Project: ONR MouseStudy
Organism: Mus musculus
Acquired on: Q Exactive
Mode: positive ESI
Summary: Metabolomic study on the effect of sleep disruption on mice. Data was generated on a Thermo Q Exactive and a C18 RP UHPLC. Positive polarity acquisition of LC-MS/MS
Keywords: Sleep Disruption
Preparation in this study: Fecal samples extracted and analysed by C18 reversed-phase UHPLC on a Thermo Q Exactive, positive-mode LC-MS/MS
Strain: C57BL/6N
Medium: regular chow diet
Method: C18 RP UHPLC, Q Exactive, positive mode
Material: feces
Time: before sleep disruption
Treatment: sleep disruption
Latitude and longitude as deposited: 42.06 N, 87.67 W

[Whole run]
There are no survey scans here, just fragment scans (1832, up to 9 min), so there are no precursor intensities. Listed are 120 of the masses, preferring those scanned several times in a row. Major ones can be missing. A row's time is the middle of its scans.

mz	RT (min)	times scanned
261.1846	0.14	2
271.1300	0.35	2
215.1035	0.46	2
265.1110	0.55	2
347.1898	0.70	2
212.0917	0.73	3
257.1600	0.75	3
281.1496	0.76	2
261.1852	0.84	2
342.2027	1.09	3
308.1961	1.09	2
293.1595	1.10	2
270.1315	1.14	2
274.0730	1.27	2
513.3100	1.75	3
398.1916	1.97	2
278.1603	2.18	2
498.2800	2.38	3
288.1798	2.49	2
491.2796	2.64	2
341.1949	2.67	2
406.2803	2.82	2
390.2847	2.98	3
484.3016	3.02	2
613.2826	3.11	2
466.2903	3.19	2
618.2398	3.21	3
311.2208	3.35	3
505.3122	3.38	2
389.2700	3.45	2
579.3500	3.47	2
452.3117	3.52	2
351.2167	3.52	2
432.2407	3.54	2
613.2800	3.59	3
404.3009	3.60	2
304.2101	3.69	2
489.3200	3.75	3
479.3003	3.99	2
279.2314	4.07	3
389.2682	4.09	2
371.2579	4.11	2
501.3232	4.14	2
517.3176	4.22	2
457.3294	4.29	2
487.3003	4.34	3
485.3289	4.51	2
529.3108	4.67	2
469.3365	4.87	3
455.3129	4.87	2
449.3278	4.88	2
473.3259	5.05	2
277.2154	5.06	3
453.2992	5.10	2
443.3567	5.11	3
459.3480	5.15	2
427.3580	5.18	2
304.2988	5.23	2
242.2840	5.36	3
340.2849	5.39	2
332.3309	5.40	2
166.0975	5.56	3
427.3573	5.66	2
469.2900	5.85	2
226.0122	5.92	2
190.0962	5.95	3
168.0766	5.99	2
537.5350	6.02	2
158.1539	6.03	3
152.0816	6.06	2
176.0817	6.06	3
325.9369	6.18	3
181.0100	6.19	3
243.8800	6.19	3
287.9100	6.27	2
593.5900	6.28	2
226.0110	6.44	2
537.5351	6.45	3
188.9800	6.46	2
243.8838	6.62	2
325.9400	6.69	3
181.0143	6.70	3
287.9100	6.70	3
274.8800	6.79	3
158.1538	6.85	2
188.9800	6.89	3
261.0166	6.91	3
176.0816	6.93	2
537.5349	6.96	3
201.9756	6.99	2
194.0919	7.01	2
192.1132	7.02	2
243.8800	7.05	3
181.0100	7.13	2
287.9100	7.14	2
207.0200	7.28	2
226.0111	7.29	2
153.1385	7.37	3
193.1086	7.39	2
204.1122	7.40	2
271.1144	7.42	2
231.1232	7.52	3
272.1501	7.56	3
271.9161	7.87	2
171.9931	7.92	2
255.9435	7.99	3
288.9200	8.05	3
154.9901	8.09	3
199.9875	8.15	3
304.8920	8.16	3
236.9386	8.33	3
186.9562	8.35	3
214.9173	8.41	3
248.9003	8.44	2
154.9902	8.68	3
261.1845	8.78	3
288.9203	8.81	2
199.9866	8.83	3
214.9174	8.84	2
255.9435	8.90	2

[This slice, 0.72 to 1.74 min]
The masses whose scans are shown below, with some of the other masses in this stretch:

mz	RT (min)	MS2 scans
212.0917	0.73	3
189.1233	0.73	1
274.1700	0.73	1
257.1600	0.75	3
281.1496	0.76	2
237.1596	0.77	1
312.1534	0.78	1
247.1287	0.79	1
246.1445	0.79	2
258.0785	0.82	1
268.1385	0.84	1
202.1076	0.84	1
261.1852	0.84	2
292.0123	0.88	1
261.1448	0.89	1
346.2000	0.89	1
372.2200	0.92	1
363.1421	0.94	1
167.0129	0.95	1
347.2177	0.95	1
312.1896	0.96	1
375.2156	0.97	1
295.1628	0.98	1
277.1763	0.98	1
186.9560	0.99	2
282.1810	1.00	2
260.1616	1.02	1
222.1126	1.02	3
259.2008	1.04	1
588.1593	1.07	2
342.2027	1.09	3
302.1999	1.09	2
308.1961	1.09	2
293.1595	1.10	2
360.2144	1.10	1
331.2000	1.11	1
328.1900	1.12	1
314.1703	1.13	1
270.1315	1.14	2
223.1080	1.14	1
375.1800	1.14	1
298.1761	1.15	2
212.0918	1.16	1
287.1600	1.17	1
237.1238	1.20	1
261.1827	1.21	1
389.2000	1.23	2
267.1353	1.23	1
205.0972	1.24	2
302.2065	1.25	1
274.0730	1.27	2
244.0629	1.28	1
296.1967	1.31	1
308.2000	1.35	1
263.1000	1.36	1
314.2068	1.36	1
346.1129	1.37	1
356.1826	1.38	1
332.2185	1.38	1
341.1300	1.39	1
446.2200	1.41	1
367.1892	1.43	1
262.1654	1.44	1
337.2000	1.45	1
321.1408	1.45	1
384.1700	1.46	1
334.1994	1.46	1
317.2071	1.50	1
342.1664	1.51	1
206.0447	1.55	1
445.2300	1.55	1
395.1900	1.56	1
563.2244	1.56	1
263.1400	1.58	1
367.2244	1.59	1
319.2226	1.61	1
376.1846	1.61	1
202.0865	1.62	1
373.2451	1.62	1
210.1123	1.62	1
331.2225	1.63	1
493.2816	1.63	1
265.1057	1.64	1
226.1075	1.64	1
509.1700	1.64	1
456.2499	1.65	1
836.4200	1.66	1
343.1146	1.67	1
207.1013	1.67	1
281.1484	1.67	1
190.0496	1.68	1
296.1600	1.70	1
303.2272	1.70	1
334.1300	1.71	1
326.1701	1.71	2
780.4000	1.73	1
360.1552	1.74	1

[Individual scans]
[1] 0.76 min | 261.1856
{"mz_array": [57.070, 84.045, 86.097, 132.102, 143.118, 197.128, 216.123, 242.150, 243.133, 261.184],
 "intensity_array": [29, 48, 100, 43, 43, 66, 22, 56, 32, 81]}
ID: By mass alone: 86.097 C5H12N+, 57.070 C4H9+. Commonly read as 86.097 (leucine or isoleucine immonium), though other structures fit.

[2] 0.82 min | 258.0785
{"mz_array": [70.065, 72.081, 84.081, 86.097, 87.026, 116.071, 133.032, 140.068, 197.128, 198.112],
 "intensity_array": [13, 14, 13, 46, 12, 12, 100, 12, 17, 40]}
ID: Tentative composition C11H16NO4S+. This spectrum alone may not be enough to confirm it.
Peak formulas, by exact mass: m/z 198.112 C10H16NO3+ loss of COS | m/z 133.032 C5H9O2S+ | m/z 116.071 C5H10NO2+ | m/z 87.026 C4H7S+ | m/z 86.097 C5H12N+ | m/z 84.081 C5H10N+ | m/z 72.081 C4H10N+ | m/z 70.065 C4H8N+

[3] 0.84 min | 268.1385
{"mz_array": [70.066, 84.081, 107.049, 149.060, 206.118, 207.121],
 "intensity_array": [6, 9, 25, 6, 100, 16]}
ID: By mass alone: 84.081 C5H10N+, 70.066 C4H8N+.

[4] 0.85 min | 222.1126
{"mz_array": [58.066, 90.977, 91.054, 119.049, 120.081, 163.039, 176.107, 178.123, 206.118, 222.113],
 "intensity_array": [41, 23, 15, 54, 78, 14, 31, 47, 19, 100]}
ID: The ion is C12H16NO3+.
Peak formulas, by exact mass: m/z 222.113 C12H16NO3+ (precursor) | m/z 178.123 C11H16NO+ loss of CO2 | m/z 176.107 C11H14NO+ loss of CH2O2 | m/z 163.039 C9H7O3+ loss of C3H9N | m/z 120.081 C8H10N+ | m/z 119.049 C8H7O+ | m/z 91.054 C7H7+ | m/z 58.066 C3H8N+

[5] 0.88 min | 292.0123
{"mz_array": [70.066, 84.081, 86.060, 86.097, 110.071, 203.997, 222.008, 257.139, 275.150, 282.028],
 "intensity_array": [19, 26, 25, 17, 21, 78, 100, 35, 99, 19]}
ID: By mass alone: 86.097 C5H12N+, 86.060 C4H8NO+, 84.081 C5H10N+, 70.066 C4H8N+. Commonly read as 86.097 (leucine or isoleucine immonium), 84.081 (lysine or pipecolate immonium), 70.066 (proline immonium), though other structures fit.

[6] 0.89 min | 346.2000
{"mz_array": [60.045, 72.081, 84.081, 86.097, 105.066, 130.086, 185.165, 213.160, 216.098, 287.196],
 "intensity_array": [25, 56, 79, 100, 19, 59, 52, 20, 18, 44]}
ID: By mass alone: 86.097 C5H12N+, 84.081 C5H10N+, 72.081 C4H10N+, 60.045 C2H6NO+. Commonly read as 86.097 (leucine or isoleucine immonium), 84.081 (lysine or pipecolate immonium), though other structures fit.

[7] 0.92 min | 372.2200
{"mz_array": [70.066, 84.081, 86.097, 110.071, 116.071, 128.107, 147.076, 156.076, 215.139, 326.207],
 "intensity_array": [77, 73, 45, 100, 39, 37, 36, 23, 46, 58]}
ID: By mass alone: 156.076 C6H10N3O2+, 116.071 C5H10NO2+, 86.097 C5H12N+, 84.081 C5H10N+, 70.066 C4H8N+. Commonly read as 86.097 (leucine or isoleucine immonium), 84.081 (lysine or pipecolate immonium), 70.066 (proline immonium), though other structures fit.

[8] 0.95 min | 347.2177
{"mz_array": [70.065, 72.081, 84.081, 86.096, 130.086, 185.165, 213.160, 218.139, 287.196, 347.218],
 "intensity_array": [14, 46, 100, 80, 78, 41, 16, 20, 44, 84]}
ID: Precursor loses C2H4O2 to 287.196, C6H10O5 to 185.165. By mass alone: 86.096 C5H12N+, 84.081 C5H10N+, 72.081 C4H10N+, 70.065 C4H8N+. Commonly read as 86.096 (leucine or isoleucine immonium), 84.081 (lysine or pipecolate immonium), though other structures fit. Formula candidates: C16H31N2O6+, score 0.49.

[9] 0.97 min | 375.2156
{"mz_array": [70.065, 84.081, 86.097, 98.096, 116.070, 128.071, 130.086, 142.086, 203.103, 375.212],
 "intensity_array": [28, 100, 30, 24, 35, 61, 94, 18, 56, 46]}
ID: By mass alone: 116.070 C5H10NO2+, 98.096 C6H12N+, 86.097 C5H12N+, 84.081 C5H10N+, 70.065 C4H8N+. Commonly read as 86.097 (leucine or isoleucine immonium), 84.081 (lysine or pipecolate immonium), 70.065 (proline immonium), though other structures fit.

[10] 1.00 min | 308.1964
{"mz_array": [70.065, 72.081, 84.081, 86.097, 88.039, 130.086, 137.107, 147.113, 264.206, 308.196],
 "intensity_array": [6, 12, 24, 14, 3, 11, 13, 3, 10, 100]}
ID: Tentative composition C16H26N3O3+.
Peak formulas, by exact mass: m/z 308.196 C16H26N3O3+ (precursor) | m/z 264.206 C15H26N3O+ loss of CO2 | m/z 147.113 C6H15N2O2+ | m/z 137.107 C8H13N2+ | m/z 130.086 C6H12NO2+ | m/z 88.039 C3H6NO2+ | m/z 86.097 C5H12N+ | m/z 84.081 C5H10N+ | m/z 72.081 C4H10N+ | m/z 70.065 C4H8N+

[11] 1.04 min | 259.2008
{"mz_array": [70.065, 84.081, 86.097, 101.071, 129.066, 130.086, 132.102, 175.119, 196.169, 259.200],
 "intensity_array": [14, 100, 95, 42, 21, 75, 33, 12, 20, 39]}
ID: C13H27N2O3+; most likely C13H26N2O3 as [M+H]+. No structure assigned. Likely class: Carboxylic acids and derivatives.
Peak formulas, by exact mass: m/z 259.200 C13H27N2O3+ (precursor) | m/z 196.169 C12H22NO+ loss of CH5NO2 | m/z 132.102 C6H14NO2+ | m/z 130.086 C6H12NO2+ | m/z 129.066 C5H9N2O2+ | m/z 101.071 C4H9N2O+ | m/z 86.097 C5H12N+ | m/z 84.081 C5H10N+ | m/z 70.065 C4H8N+

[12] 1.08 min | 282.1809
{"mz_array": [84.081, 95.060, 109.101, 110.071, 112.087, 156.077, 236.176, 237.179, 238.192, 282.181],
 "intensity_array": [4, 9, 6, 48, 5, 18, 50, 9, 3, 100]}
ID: Likely 3-(1H-imidazol-5-yl)-2-(octanoylamino)propanoic acid, CCCCCCCC(=O)NC(Cc1cnc[nH]1)C(=O)O or a close isomer (C14H23N3O3, [M+H]+). Likely class: Carboxylic acids and derivatives.
Peak formulas, by exact mass: m/z 282.181 C14H24N3O3+ (precursor) | m/z 238.192 C13H24N3O+ loss of CO2 | m/z 236.176 C13H22N3O+ loss of CH2O2 | m/z 156.077 C6H10N3O2+ | m/z 112.087 C5H10N3+ | m/z 110.071 C5H8N3+ | m/z 109.101 C8H13+ | m/z 95.060 C5H7N2+ | m/z 84.081 C5H10N+
Candidates for C14H23N3O3 [M+H]+, with the chance of each: 3-(1H-imidazol-5-yl)-2-(octanoylamino)propanoic acid, CCCCCCCC(=O)NC(Cc1cnc[nH]1)C(=O)O: 0.21 | not listed: 0.79

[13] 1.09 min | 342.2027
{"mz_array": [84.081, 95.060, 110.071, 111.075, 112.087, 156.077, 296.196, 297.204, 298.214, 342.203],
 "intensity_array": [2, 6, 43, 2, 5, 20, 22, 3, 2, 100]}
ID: Level 3: related to the [M+H]+ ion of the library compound, CCCCCCCCC(=O)NC(Cc1c[nH]cn1)C(=O)O, with +CH2O2 (+46.0055 Da). Formula C16H27N3O5, [M+H]+. The scaffold is a hypothesis.
Peak formulas, by exact mass: m/z 342.203 C16H28N3O5+ (precursor) | m/z 298.214 C15H28N3O3+ loss of CO2 | m/z 296.196 C15H26N3O3+ loss of CH2O2 | m/z 156.077 C6H10N3O2+ | m/z 112.087 C5H10N3+ | m/z 110.071 C5H8N3+ | m/z 95.060 C5H7N2+ | m/z 84.081 C5H10N+

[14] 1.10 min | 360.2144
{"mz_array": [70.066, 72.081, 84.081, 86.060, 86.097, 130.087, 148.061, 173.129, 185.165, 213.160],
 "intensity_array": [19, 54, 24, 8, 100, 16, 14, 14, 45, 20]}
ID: C16H30N3O6+; most likely C16H29N3O6 as [M+H]+. No structure assigned.
Peak formulas, by exact mass: m/z 213.160 C11H21N2O2+ | m/z 185.165 C10H21N2O+ | m/z 173.129 C8H17N2O2+ | m/z 148.061 C5H10NO4+ | m/z 130.087 C6H12NO2+ | m/z 86.097 C5H12N+ | m/z 86.060 C4H8NO+ | m/z 84.081 C5H10N+ | m/z 72.081 C4H10N+ | m/z 70.066 C4H8N+
Candidates for C16H29N3O6 [M+H]+, with the chance of each: Leu-Val-Glu, CC(C)CC(N)C(=O)NC(C(=O)NC(CCC(=O)O)C(=O)O)C(C)C: 0.07 | Val-Leu-Glu, CC(C)CC(NC(=O)C(N)C(C)C)C(=O)NC(CCC(=O)O)C(=O)O: 0.06 | not listed: 0.87

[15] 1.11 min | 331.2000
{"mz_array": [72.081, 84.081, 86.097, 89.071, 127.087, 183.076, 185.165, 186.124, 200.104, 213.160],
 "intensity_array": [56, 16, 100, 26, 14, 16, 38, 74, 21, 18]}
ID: [M+H]+ of C14H26N4O5; a weak lead is Asn-Val-Val, CC(C)C(NC(=O)C(NC(=O)C(N)CC(N)=O)C(C)C)C(=O)O or something close to it. Likely class: Polypeptides.
Peak formulas, by exact mass: m/z 213.160 C11H21N2O2+ | m/z 200.104 C8H14N3O3+ | m/z 186.124 C8H16N3O2+ | m/z 185.165 C10H21N2O+ | m/z 183.076 C8H11N2O3+ | m/z 127.087 C6H11N2O+ | m/z 89.071 C3H9N2O+ | m/z 86.097 C5H12N+ | m/z 84.081 C5H10N+ | m/z 72.081 C4H10N+
Candidates for C14H26N4O5 [M+H]+, with the chance of each: Asn-Val-Val, CC(C)C(NC(=O)C(NC(=O)C(N)CC(N)=O)C(C)C)C(=O)O: 0.37 | not listed: 0.63

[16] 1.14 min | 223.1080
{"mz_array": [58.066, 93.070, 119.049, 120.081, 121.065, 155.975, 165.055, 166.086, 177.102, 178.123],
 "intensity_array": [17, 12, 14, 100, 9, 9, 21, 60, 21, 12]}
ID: C11H15N2O3+; most likely C11H14N2O3 as [M+H]+. No structure assigned.
Peak formulas, by exact mass: m/z 177.102 C10H13N2O+ loss of CH2O2 | m/z 166.086 C9H12NO2+ loss of C2H3NO | m/z 165.055 C9H9O3+ loss of C2H6N2 | m/z 121.065 C8H9O+ | m/z 120.081 C8H10N+ | m/z 119.049 C8H7O+ | m/z 93.070 C7H9+ | m/z 58.066 C3H8N+
Candidates for C11H14N2O3 [M+H]+, with the chance of each: Glycyl-phenylalanine, NCC(=O)NC(Cc1ccccc1)C(=O)O: 0.11 | not listed: 0.89

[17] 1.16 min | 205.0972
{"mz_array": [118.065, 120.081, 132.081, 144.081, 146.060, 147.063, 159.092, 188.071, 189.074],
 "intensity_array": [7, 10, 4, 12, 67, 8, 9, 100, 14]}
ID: Level 2: Tryptophan | C11H12N2O2 | [M+H]+ | NC(Cc1c[nH]c2ccccc12)C(=O)O Alternative with the same formula: O=C(O)CNCc1c[nH]c2ccccc12. Belongs to Organoheterocyclic compounds / Indoles and derivatives.
Peak formulas, by exact mass: m/z 188.071 C11H10NO2+ loss of NH3 | m/z 159.092 C10H11N2+ loss of CH2O2 | m/z 146.060 C9H8NO+ loss of C2H5NO | m/z 144.081 C10H10N+ loss of CH3NO2 | m/z 132.081 C9H10N+ loss of C2H3NO2 | m/z 118.065 C8H8N+ loss of C3H5NO2

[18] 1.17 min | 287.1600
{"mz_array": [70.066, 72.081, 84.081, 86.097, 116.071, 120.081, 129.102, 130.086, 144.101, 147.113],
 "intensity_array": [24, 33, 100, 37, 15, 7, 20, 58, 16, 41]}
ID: C13H23N2O5+; most likely C13H22N2O5 as [M+H]+. No structure assigned. Likely class: Carboxylic acids and derivatives.
Peak formulas, by exact mass: m/z 147.113 C6H15N2O2+ | m/z 144.101 C7H14NO2+ | m/z 130.086 C6H12NO2+ | m/z 129.102 C6H13N2O+ | m/z 120.081 C8H10N+ | m/z 116.071 C5H10NO2+ | m/z 86.097 C5H12N+ | m/z 84.081 C5H10N+ | m/z 72.081 C4H10N+ | m/z 70.066 C4H8N+

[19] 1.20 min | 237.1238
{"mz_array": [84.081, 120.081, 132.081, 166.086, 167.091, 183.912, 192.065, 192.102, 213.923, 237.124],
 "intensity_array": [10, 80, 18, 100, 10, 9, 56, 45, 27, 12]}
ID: The ion is C12H17N2O3+. Likely class: Carboxylic acids and derivatives.
Peak formulas, by exact mass: m/z 237.124 C12H17N2O3+ (precursor) | m/z 192.102 C11H14NO2+ loss of CH3NO | m/z 192.065 C10H10NO3+ loss of C2H7N | m/z 166.086 C9H12NO2+ loss of C3H5NO | m/z 132.081 C9H10N+ | m/z 120.081 C8H10N+ | m/z 84.081 C5H10N+
Candidates for C12H16N2O3 [M+H]+, with the chance of each: Ala-phe, CC(N)C(=O)NC(Cc1ccccc1)C(=O)O: 0.29 | 2-(ethylcarbamoylamino)-3-phenylpropanoic acid, CCNC(=O)NC(Cc1ccccc1)C(=O)O: 0.08 | beta-Ala-Phe, NCCC(=O)NC(Cc1ccccc1)C(=O)O: 0.03 | not listed: 0.60

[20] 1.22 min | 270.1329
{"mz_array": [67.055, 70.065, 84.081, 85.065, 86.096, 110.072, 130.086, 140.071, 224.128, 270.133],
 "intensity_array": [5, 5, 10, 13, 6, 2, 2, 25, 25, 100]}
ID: C13H20NO5+; most likely C13H19NO5 as [M+H]+. No structure assigned.
Peak formulas, by exact mass: m/z 270.133 C13H20NO5+ (precursor) | m/z 224.128 C12H18NO3+ loss of CH2O2 | m/z 140.071 C7H10NO2+ | m/z 130.086 C6H12NO2+ | m/z 86.096 C5H12N+ | m/z 85.065 C5H9O+ | m/z 84.081 C5H10N+ | m/z 70.065 C4H8N+ | m/z 67.055 C5H7+

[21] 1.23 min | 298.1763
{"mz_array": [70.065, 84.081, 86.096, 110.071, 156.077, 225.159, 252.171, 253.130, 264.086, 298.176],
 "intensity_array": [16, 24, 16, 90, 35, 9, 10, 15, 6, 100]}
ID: Ion C14H24N3O4+; neutral C14H23N3O4, RDBE 5; structure open.
Peak formulas, by exact mass: m/z 298.176 C14H24N3O4+ (precursor) | m/z 253.130 C13H19NO4+• | m/z 252.171 C13H22N3O2+ loss of CH2O2 | m/z 225.159 C12H21N2O2+ loss of C2H3NO2 | m/z 156.077 C6H10N3O2+ | m/z 110.071 C5H8N3+ | m/z 86.096 C5H12N+ | m/z 84.081 C5H10N+ | m/z 70.065 C4H8N+

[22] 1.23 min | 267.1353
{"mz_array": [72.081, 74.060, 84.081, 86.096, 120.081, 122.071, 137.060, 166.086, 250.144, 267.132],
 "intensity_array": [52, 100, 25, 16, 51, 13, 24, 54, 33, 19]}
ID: Level 3: C13H18N2O4 | [M+H]+ | H-Thr-Phe-OH or isomer | CC(O)C(N)C(=O)NC(Cc1ccccc1)C(=O)O. Compound class: Organic acids and derivatives / Carboxylic acids and derivatives.
Peak formulas, by exact mass: m/z 267.132 C13H19N2O4+ (precursor) | m/z 166.086 C9H12NO2+ | m/z 137.060 C8H9O2+ | m/z 120.081 C8H10N+ | m/z 86.096 C5H12N+ | m/z 84.081 C5H10N+ | m/z 74.060 C3H8NO+ | m/z 72.081 C4H10N+

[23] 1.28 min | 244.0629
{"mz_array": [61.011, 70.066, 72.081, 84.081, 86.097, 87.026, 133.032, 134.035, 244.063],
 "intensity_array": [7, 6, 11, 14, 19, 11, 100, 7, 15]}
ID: Formula candidates: C10H14NO4S+, score 0.61. The first would be C10H13NO4S as [M+H]+. If C10H14NO4S+: fragment formulas: 133.032 C5H9O2S+, 87.026 C4H7S+, 84.081 C5H10N+, 72.081 C4H10N+, 70.066 C4H8N+, 61.011 C2H5S+.

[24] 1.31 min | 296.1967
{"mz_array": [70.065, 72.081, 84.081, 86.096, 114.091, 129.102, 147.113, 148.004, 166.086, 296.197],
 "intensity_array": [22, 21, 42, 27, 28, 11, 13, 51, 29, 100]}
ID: Tentative composition C15H26N3O3+. This ion alone may not settle the call.
Peak formulas, by exact mass: m/z 296.197 C15H26N3O3+ (precursor) | m/z 166.086 C9H12NO2+ | m/z 147.113 C6H15N2O2+ | m/z 129.102 C6H13N2O+ | m/z 114.091 C6H12NO+ | m/z 86.096 C5H12N+ | m/z 84.081 C5H10N+ | m/z 72.081 C4H10N+ | m/z 70.065 C4H8N+

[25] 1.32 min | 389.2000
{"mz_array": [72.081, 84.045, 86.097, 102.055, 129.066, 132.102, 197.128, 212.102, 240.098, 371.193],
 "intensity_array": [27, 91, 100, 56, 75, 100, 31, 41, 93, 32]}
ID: C16H29N4O7+; most likely C16H28N4O7 as [M+H]+. No structure assigned. Likely class: Carboxylic acids and derivatives.
Peak formulas, by exact mass: m/z 371.193 C16H27N4O6+ loss of H2O | m/z 240.098 C10H14N3O4+ | m/z 212.102 C9H14N3O3+ | m/z 197.128 C10H17N2O2+ | m/z 132.102 C6H14NO2+ | m/z 129.066 C5H9N2O2+ | m/z 102.055 C4H8NO2+ | m/z 86.097 C5H12N+ | m/z 84.045 C4H6NO+ | m/z 72.081 C4H10N+
Candidates for C16H28N4O7 [M+H]+, with the chance of each: Gln-Glu-Leu, CC(C)CC(NC(=O)C(CCC(=O)O)NC(=O)C(N)CCC(N)=O)C(=O)O: 0.34 | Gln-Glu-Ile, CCC(C)C(NC(=O)C(CCC(=O)O)NC(=O)C(N)CCC(N)=O)C(=O)O: 0.09 | Glu-Gln-Leu, CC(C)CC(NC(=O)C(CCC(N)=O)NC(=O)C(N)CCC(=O)O)C(=O)O: 0.08 | not listed: 0.49

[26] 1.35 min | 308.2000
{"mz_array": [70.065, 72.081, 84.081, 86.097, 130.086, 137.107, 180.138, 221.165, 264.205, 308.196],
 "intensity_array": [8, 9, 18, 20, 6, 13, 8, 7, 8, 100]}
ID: By mass alone: 86.097 C5H12N+, 84.081 C5H10N+, 72.081 C4H10N+, 70.065 C4H8N+. Commonly read as 86.097 (leucine or isoleucine immonium), 84.081 (lysine or pipecolate immonium), 70.065 (proline immonium), though other structures fit.

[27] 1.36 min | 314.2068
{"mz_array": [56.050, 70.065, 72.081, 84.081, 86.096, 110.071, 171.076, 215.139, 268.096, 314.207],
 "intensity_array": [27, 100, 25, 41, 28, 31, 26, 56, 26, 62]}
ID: C15H28N3O4+; most likely C15H27N3O4 as [M+H]+. No structure assigned.
Peak formulas, by exact mass: m/z 314.207 C15H28N3O4+ (precursor) | m/z 215.139 C10H19N2O3+ loss of C5H9NO | m/z 171.076 C7H11N2O3+ | m/z 110.071 C5H8N3+ | m/z 86.096 C5H12N+ | m/z 84.081 C5H10N+ | m/z 72.081 C4H10N+ | m/z 70.065 C4H8N+ | m/z 56.050 C3H6N+

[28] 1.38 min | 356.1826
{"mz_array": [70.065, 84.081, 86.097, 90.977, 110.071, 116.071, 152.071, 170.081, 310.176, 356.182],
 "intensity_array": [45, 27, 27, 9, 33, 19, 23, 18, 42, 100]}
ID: The ion is C16H26N3O6+.
Peak formulas, by exact mass: m/z 356.182 C16H26N3O6+ (precursor) | m/z 310.176 C15H24N3O4+ loss of CH2O2 | m/z 170.081 C8H12NO3+ | m/z 152.071 C8H10NO2+ | m/z 116.071 C5H10NO2+ | m/z 110.071 C5H8N3+ | m/z 86.097 C5H12N+ | m/z 84.081 C5H10N+ | m/z 70.065 C4H8N+

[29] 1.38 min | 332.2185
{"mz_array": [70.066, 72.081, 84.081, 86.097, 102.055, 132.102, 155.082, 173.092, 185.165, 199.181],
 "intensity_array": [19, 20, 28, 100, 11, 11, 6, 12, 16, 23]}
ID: C15H30N3O5+; most likely C15H29N3O5 as [M+H]+. No structure assigned.
Peak formulas, by exact mass: m/z 199.181 C11H23N2O+ | m/z 185.165 C10H21N2O+ | m/z 173.092 C7H13N2O3+ | m/z 155.082 C7H11N2O2+ | m/z 132.102 C6H14NO2+ | m/z 102.055 C4H8NO2+ | m/z 86.097 C5H12N+ | m/z 84.081 C5H10N+ | m/z 72.081 C4H10N+ | m/z 70.066 C4H8N+
Candidates for C15H29N3O5 [M+H]+, with the chance of each: Leu-Leu-Ser, CC(C)CC(N)C(=O)NC(CC(C)C)C(=O)NC(CO)C(=O)O: 0.15 | Ile-Leu-Ser, CCC(C)C(N)C(=O)NC(CC(C)C)C(=O)NC(CO)C(=O)O: 0.07 | Leu-Ile-Ser, CCC(C)C(NC(=O)C(N)CC(C)C)C(=O)NC(CO)C(=O)O: 0.06 | not listed: 0.72

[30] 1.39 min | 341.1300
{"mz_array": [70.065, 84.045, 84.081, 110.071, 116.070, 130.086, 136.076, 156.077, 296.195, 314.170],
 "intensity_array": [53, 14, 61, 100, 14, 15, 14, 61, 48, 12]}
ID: By mass alone: 116.070 C5H10NO2+, 84.081 C5H10N+, 84.045 C4H6NO+, 70.065 C4H8N+. Commonly read as 84.081 (lysine or pipecolate immonium), 70.065 (proline immonium), though other structures fit.

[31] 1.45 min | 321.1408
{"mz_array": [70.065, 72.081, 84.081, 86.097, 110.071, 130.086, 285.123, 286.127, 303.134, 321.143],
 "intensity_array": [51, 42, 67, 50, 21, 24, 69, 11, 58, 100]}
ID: By mass alone: 86.097 C5H12N+, 84.081 C5H10N+, 72.081 C4H10N+, 70.065 C4H8N+. Commonly read as 86.097 (leucine or isoleucine immonium), 84.081 (lysine or pipecolate immonium), 70.065 (proline immonium), though other structures fit.

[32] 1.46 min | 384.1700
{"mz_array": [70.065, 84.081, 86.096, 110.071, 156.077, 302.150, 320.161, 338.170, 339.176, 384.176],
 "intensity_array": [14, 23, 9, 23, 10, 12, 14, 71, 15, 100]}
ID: By mass alone: 86.096 C5H12N+, 84.081 C5H10N+, 70.065 C4H8N+. Commonly read as 84.081 (lysine or pipecolate immonium), 70.065 (proline immonium), though other structures fit.

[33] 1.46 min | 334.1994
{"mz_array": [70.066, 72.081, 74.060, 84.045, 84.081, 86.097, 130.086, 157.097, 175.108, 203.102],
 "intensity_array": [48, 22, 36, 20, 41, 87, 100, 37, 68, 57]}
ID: [M+H]+ of C14H27N3O6; a weak lead is Thr-Thr-Leu, CC(C)CC(NC(=O)C(NC(=O)C(N)C(C)O)C(C)O)C(=O)O or something close to it. Likely class: Polypeptides.
Peak formulas, by exact mass: m/z 203.102 C8H15N2O4+ | m/z 175.108 C7H15N2O3+ | m/z 157.097 C7H13N2O2+ | m/z 130.086 C6H12NO2+ | m/z 86.097 C5H12N+ | m/z 84.081 C5H10N+ | m/z 84.045 C4H6NO+ | m/z 74.060 C3H8NO+ | m/z 72.081 C4H10N+ | m/z 70.066 C4H8N+
Candidates for C14H27N3O6 [M+H]+, with the chance of each: Thr-Thr-Leu, CC(C)CC(NC(=O)C(NC(=O)C(N)C(C)O)C(C)O)C(=O)O: 0.15 | Thr-Thr-Ile, CCC(C)C(NC(=O)C(NC(=O)C(N)C(C)O)C(C)O)C(=O)O: 0.11 | not listed: 0.74

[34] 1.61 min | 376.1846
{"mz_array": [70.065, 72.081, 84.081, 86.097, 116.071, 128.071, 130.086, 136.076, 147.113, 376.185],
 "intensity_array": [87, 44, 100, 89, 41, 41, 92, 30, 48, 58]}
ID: By mass alone: 147.113 C6H15N2O2+, 116.071 C5H10NO2+, 86.097 C5H12N+, 84.081 C5H10N+, 72.081 C4H10N+, 70.065 C4H8N+. Commonly read as 86.097 (leucine or isoleucine immonium), 84.081 (lysine or pipecolate immonium), 70.065 (proline immonium), though other structures fit.

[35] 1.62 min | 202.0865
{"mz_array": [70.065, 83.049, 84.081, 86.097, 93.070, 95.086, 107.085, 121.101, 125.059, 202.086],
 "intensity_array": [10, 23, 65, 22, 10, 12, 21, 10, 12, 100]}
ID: Formula candidates: C12H12NO2+, score 0.67. If C12H12NO2+: peaks explained: 125.059 C7H9O2+, 93.070 C7H9+, 83.049 C5H7O+, 70.065 C4H8N+.

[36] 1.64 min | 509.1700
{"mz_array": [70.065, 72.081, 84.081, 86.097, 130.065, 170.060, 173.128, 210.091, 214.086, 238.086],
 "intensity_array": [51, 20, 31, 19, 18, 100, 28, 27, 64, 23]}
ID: By mass alone: 130.065 C9H8N+, 86.097 C5H12N+, 84.081 C5H10N+, 72.081 C4H10N+, 70.065 C4H8N+. Commonly read as 130.065 (indole methylene), 86.097 (leucine or isoleucine immonium), 84.081 (lysine or pipecolate immonium), though other structures fit.

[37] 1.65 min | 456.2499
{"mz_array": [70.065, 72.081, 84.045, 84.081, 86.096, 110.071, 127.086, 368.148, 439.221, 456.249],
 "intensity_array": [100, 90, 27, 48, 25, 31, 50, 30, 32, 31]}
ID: Formula candidates: C25H34N3O5+, score 0.59. If C25H34N3O5+: peaks explained: 439.221 C25H31N2O5+, 368.148 C21H22NO5+, 127.086 C6H11N2O+, 110.071 C5H8N3+, 86.096 C5H12N+, 84.081 C5H10N+, 84.045 C4H6NO+, 72.081 C4H10N+, 70.065 C4H8N+.

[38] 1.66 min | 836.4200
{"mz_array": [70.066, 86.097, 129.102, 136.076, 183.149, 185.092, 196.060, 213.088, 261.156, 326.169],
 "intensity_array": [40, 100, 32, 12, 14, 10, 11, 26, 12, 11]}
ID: C37H58N9O13+; most likely C37H57N9O13 as [M+H]+. No structure assigned. Likely class: Polypeptides.
Peak formulas, by exact mass: m/z 196.060 C9H10NO4+ | m/z 185.092 C8H13N2O3+ | m/z 183.149 C10H19N2O+ | m/z 136.076 C8H10NO+ | m/z 129.102 C6H13N2O+ | m/z 86.097 C5H12N+ | m/z 70.066 C4H8N+
Candidates for C37H57N9O13 [M+H]+, with the chance of each: CCC(C)C(NC(=O)C1CCCN1C(=O)C(N)CC(=O)O)C(=O)NC(Cc1ccc(O)cc1)C(=O)NC(CO)C(=O)NC(CC(N)=O)C(=O)NC(CCCCN)C(=O)O (in silico): 0.10 | not listed: 0.90

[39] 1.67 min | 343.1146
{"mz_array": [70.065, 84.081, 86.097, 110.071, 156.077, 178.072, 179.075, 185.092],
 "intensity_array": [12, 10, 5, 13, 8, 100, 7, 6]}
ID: By mass alone: 86.097 C5H12N+, 84.081 C5H10N+, 70.065 C4H8N+.

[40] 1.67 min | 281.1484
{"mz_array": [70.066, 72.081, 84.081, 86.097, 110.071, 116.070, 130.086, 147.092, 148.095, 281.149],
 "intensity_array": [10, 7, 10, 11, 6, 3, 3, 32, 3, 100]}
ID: Tentative composition C14H21N2O4+.
Peak formulas, by exact mass: m/z 281.149 C14H21N2O4+ (precursor) | m/z 147.092 C9H11N2+ | m/z 130.086 C6H12NO2+ | m/z 116.070 C5H10NO2+ | m/z 86.097 C5H12N+ | m/z 84.081 C5H10N+ | m/z 72.081 C4H10N+ | m/z 70.066 C4H8N+

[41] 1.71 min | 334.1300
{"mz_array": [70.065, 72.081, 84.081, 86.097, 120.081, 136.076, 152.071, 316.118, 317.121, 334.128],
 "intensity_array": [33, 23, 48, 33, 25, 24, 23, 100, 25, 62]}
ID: Formula candidates: C17H20NO6+, score 0.66. The first would be C17H19NO6 as [M+H]+. If C17H20NO6+: fragments: 316.118 C17H18NO5+, 152.071 C8H10NO2+, 136.076 C8H10NO+, 120.081 C8H10N+, 86.097 C5H12N+, 84.081 C5H10N+, 72.081 C4H10N+, 70.065 C4H8N+.

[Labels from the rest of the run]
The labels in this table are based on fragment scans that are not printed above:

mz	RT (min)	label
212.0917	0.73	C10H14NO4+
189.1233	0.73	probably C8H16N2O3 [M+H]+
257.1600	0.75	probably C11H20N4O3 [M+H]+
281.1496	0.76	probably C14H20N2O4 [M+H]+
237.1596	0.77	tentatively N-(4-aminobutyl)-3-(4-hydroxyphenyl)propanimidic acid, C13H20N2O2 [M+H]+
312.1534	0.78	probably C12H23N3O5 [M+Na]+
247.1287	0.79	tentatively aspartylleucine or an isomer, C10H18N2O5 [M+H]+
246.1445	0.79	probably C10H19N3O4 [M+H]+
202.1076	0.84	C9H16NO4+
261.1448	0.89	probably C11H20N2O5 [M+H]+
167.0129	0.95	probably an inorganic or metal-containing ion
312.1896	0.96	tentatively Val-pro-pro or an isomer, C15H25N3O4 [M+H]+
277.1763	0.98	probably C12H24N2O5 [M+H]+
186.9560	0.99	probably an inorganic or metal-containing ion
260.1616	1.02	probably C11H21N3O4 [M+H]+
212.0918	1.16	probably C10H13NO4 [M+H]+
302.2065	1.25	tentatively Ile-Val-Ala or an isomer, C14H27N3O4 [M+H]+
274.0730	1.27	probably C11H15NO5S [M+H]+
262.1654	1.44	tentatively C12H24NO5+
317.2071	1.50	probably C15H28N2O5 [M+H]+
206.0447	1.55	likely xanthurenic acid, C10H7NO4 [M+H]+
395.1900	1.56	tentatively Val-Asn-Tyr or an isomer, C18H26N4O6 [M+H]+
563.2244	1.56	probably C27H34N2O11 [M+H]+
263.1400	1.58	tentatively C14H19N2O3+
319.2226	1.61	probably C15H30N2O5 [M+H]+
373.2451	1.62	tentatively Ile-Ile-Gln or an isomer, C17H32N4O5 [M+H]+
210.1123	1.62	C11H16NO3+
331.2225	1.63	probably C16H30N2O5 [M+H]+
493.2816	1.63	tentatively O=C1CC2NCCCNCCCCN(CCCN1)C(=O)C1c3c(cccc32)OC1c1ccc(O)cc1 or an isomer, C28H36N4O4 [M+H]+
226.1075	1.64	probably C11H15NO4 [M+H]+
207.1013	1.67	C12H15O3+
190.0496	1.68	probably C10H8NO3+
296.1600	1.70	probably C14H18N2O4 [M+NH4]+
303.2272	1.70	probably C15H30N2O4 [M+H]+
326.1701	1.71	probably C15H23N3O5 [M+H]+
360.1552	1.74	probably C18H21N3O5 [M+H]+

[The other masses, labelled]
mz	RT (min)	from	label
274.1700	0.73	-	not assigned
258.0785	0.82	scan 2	tentatively C11H16NO4S+
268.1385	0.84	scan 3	not assigned
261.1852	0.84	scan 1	not assigned
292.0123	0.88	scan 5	not assigned
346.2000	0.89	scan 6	not assigned
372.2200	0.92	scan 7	not assigned
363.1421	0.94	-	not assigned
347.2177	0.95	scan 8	not assigned
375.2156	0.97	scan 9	not assigned
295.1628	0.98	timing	probably [M+H-NH3]+ of the molecule that gives 312.1896 (tentatively Val-pro-pro or an isomer)
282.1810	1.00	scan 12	likely 3-(1H-imidazol-5-yl)-2-(octanoylamino)propanoic acid or an isomer, C14H23N3O3 [M+H]+
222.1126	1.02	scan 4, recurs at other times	C12H16NO3+ (perhaps background, or a peak's tail)
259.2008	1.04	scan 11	probably C13H26N2O3 [M+H]+
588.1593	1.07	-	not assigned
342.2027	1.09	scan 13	probably C16H27N3O5 [M+H]+
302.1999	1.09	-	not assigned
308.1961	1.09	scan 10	tentatively C16H26N3O3+
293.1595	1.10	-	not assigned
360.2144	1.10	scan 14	probably C16H29N3O6 [M+H]+
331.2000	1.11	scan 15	tentatively Asn-Val-Val or an isomer, C14H26N4O5 [M+H]+
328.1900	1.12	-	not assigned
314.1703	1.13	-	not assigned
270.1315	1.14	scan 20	probably C13H19NO5 [M+H]+
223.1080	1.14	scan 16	probably C11H14N2O3 [M+H]+
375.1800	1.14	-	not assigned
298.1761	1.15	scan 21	C14H24N3O4+
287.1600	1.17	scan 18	probably C13H22N2O5 [M+H]+
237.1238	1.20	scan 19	C12H17N2O3+
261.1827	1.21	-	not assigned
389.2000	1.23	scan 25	probably C16H28N4O7 [M+H]+
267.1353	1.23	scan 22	tentatively H-Thr-Phe-OH or an isomer, C13H18N2O4 [M+H]+
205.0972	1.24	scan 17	putatively Tryptophan or an isomer, C11H12N2O2 [M+H]+
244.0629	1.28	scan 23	not assigned
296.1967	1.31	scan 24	tentatively C15H26N3O3+
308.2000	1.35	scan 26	not assigned
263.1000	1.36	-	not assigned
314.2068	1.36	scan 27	probably C15H27N3O4 [M+H]+
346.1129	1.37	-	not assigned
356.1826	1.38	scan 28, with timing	C16H26N3O6+, though it may just be [M+Na]+ of the molecule that gives 334.1994 (tentatively Thr-Thr-Leu or an isomer)
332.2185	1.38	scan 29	probably C15H29N3O5 [M+H]+
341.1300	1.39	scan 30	not assigned
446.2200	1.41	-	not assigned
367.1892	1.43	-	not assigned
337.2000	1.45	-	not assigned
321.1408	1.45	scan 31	not assigned
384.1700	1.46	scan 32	not assigned
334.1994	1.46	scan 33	tentatively Thr-Thr-Leu or an isomer, C14H27N3O6 [M+H]+
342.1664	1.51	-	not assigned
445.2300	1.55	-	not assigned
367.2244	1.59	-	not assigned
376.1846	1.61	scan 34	not assigned
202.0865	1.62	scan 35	not assigned
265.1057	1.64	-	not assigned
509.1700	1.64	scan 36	not assigned
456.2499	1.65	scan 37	not assigned
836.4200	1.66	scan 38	probably C37H57N9O13 [M+H]+
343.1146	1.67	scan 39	not assigned
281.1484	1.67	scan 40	tentatively C14H21N2O4+
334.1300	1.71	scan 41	not assigned
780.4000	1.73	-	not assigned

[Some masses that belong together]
- At 0.96 min, 2 masses probably come from one molecule, tentatively Val-pro-pro or an isomer (C15H25N3O4): 312.1896 [M+H]+ and 295.1628 [M+H-NH3]+.